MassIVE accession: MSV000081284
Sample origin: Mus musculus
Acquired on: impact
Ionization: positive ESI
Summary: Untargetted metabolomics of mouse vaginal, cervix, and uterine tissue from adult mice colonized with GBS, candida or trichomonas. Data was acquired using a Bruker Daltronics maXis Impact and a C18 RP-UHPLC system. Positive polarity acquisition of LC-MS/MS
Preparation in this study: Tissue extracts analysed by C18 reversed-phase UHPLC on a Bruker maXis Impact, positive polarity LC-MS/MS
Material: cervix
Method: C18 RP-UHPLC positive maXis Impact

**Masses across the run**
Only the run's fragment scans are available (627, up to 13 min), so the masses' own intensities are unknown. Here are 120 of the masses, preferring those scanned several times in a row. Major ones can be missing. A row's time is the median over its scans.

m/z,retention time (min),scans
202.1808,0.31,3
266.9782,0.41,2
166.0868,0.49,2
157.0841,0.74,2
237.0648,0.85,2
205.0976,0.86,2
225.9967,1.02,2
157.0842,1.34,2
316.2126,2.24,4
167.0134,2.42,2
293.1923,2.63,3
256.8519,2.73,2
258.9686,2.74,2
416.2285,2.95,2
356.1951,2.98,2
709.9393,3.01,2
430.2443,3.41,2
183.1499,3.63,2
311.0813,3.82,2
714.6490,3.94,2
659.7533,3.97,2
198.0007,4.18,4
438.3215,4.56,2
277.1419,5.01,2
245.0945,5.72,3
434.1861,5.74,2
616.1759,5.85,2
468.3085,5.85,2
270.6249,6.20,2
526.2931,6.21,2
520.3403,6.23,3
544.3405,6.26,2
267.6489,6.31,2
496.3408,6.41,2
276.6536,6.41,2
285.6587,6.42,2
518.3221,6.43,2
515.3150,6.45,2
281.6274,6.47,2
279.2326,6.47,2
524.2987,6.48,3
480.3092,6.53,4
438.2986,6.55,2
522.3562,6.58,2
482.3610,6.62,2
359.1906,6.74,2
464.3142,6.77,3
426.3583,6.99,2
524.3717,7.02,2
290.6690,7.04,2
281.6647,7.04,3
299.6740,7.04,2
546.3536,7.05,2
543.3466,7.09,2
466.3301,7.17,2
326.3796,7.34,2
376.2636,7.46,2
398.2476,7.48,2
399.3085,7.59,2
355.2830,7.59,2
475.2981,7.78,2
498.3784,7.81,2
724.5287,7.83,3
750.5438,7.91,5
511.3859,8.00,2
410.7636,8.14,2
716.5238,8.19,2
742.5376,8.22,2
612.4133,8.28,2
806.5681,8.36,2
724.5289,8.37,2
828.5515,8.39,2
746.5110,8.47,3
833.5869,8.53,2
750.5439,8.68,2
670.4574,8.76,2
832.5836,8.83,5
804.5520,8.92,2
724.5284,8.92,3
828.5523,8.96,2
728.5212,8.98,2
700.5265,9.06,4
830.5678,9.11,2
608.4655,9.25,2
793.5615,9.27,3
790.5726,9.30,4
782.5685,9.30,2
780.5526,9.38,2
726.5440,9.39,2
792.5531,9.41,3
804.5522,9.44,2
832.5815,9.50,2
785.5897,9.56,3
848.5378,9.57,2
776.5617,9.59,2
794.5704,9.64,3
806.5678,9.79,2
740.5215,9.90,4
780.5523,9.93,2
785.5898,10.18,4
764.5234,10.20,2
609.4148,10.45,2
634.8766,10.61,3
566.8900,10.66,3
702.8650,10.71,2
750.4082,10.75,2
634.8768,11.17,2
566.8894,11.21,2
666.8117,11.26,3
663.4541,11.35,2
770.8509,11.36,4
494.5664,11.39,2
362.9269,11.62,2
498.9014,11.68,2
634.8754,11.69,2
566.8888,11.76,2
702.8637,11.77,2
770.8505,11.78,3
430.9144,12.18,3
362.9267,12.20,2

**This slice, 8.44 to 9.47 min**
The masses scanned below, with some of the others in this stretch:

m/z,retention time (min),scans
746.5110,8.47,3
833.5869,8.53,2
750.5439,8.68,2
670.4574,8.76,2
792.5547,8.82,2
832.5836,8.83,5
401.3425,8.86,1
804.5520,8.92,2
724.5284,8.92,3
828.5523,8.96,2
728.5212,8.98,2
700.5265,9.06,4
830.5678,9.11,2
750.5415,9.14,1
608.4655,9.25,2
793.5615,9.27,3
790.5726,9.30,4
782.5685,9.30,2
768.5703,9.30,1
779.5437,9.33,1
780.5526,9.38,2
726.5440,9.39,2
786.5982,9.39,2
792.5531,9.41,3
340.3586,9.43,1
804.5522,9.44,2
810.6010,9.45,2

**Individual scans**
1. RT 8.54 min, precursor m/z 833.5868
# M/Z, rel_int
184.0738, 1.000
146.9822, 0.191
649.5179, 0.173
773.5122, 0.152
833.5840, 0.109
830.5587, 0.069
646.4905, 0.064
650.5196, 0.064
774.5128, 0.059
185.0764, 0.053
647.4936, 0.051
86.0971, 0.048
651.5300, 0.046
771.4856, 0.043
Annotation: A weak lead: PC 40:7, C48H82NO8P, [M+H]+. What was isolated is the M+1 isotope of that ion. Confidence 0.62.

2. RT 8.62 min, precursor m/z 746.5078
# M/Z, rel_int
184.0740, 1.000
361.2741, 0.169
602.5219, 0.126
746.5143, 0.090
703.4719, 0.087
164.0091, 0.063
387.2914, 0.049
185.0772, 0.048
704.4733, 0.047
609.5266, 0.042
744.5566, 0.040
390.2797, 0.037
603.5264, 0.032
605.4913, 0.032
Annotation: Tentative composition C41H74NNaO7P+. Confidence 0.59.
Peaks:
746.5143 = C41H74NNaO7P+ precursor
387.2914 = C25H39O3+
361.2741 = C23H37O3+
164.0091 = C2H8NNaO4P+

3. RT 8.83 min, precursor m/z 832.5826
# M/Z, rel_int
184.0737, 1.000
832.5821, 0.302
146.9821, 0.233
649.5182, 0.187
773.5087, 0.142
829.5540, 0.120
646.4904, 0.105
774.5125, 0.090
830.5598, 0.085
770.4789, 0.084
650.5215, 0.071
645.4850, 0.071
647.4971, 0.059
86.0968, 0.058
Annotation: Tentative composition C46H84NNaO8P+. Confidence 0.61. Class: Glycerophospholipids.
Peaks:
832.5821 = C46H84NNaO8P+ precursor
645.4850 = C34H71NaO7P+ loss of C12H13NO
146.9821 = C2H5NaO4P+
86.0968 = C5H12N+

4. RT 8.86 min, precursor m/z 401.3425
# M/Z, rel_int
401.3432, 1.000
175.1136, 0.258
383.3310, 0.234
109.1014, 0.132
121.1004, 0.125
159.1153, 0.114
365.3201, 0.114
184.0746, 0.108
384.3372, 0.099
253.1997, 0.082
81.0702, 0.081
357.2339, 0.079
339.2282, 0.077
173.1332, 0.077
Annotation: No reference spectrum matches. No formula scored well. By mass alone: 173.1332 C13H17+, 109.1014 C8H13+, 81.0702 C6H9+.

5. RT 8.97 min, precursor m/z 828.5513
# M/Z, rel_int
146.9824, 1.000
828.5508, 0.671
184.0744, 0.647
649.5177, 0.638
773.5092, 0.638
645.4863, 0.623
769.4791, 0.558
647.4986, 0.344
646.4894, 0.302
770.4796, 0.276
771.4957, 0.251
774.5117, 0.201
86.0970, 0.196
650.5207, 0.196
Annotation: Tentative composition C46H80NNaO8P+. Confidence 0.53.
Peaks:
828.5508 = C46H80NNaO8P+ precursor
773.5092 = C43H75NaO8P+ loss of C3H5N
771.4957 = C43H73NaO8P+ loss of C3H7N
769.4791 = C43H71NaO8P+ loss of C3H9N
146.9824 = C2H5NaO4P+
86.0970 = C5H12N+

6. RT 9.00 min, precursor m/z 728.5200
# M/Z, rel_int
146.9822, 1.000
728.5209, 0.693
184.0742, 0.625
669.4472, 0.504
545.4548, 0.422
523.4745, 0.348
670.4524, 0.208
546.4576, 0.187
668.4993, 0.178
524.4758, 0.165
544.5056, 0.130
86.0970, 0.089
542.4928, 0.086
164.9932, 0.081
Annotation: C38H76NNaO8P+; most likely C38H76NO8P as [M+Na]+. No structure assigned. Confidence 0.75. Class: Glycerophospholipids.
Peaks:
728.5209 = C38H76NNaO8P+ precursor
669.4472 = C35H67NaO8P+ loss of C3H9N
668.4993 = C36H72NNaO6P+ loss of C2H4O2
545.4548 = C33H62NaO4+ loss of C5H14NO4P
542.4928 = C34H65NNaO2+ loss of C4H11O6P
523.4745 = C33H63O4+
164.9932 = C2H7NaO5P+
146.9822 = C2H5NaO4P+
86.0970 = C5H12N+

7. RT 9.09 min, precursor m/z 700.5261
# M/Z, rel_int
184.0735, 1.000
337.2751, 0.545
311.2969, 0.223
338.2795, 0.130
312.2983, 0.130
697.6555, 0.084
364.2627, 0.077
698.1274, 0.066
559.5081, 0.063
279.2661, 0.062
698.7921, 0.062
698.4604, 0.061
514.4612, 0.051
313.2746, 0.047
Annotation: Tentative composition C39H75NO7P+. Confidence 0.69. Class: Glycerophospholipids.
Peaks:
364.2627 = C18H39NO4P+
337.2751 = C21H37O3+
313.2746 = C19H37O3+
184.0735 = C5H15NO4P+

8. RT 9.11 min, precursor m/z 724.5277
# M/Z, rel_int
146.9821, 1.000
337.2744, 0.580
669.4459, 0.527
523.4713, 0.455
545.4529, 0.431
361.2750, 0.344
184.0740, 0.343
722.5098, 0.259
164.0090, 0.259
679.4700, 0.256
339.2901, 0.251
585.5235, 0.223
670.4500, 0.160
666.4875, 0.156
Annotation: Tentative composition C41H75NO7P+.

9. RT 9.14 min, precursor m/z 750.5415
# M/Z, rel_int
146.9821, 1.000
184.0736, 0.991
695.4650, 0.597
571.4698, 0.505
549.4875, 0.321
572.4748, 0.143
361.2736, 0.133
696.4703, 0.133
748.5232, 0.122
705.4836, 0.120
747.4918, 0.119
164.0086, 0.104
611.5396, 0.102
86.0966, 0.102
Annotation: Tentative composition C43H77NO7P+. A better scan would help confirm this.

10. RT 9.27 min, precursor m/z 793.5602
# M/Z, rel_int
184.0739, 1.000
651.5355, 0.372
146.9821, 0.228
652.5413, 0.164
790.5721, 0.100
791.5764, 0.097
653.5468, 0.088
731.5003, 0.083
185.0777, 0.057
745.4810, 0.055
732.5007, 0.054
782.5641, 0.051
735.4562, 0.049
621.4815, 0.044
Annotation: Tentative composition C45H79NO8P+. What was isolated is the M+1 isotope of that ion. Confidence 0.83.

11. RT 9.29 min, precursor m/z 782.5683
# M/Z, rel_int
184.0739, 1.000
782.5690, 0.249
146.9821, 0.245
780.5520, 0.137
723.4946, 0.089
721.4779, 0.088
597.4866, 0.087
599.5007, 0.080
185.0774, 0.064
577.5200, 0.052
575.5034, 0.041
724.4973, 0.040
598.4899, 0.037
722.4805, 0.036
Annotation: Tentative composition C44H81NO8P+. Confidence 0.70.
Peaks:
782.5690 = C44H81NO8P+ precursor
597.4866 = C32H70O7P+ loss of C12H11NO
577.5200 = C37H69O4+
575.5034 = C37H67O4+
184.0739 = C5H15NO4P+

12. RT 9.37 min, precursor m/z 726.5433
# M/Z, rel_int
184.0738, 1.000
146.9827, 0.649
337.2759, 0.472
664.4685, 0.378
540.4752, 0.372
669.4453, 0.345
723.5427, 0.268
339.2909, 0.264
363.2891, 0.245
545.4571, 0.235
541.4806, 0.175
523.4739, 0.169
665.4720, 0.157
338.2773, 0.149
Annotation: Ion formula C41H77NO7P+; adduct and structure open.

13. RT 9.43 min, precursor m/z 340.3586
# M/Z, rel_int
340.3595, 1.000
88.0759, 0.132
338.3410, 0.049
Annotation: C22H46NO+; most likely C22H45NO as [M+H]+. No structure assigned. Confidence 0.93.
Peaks:
340.3595 = C22H46NO+ precursor
88.0759 = C4H10NO+
Structure candidates for C22H45NO [M+H]+, most likely first:
0.15 4-octadecylmorpholine, CCCCCCCCCCCCCCCCCCN1CCOCC1
0.04 N-octadecylbutanamide, CCCCCCCCCCCCCCCCCCNC(=O)CCC
0.81 not listed

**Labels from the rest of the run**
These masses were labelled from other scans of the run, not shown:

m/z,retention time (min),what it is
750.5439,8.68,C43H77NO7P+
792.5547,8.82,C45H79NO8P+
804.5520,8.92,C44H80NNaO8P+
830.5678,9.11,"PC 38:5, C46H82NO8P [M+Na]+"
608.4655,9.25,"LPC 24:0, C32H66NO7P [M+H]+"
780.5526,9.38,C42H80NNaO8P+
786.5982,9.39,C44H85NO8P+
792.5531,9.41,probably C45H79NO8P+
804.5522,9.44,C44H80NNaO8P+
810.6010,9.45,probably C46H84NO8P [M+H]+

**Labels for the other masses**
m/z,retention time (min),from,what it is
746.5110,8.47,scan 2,tentatively C41H74NNaO7P+
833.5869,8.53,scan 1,perhaps an isotope peak of C48H83NO8P+
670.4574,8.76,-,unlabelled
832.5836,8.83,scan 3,tentatively C46H84NNaO8P+
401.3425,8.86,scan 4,unlabelled
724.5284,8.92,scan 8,tentatively C41H75NO7P+
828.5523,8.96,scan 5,tentatively C46H80NNaO8P+
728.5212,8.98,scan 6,probably C38H76NO8P [M+Na]+
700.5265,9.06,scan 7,tentatively C39H75NO7P+
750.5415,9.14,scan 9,tentatively C43H77NO7P+
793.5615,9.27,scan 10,perhaps an isotope peak of C45H79NO8P+
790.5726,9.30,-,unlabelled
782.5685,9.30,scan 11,tentatively C44H81NO8P+
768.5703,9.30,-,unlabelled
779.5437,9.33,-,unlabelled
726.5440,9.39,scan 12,probably C41H77NO7P+
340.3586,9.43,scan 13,probably C22H45NO [M+H]+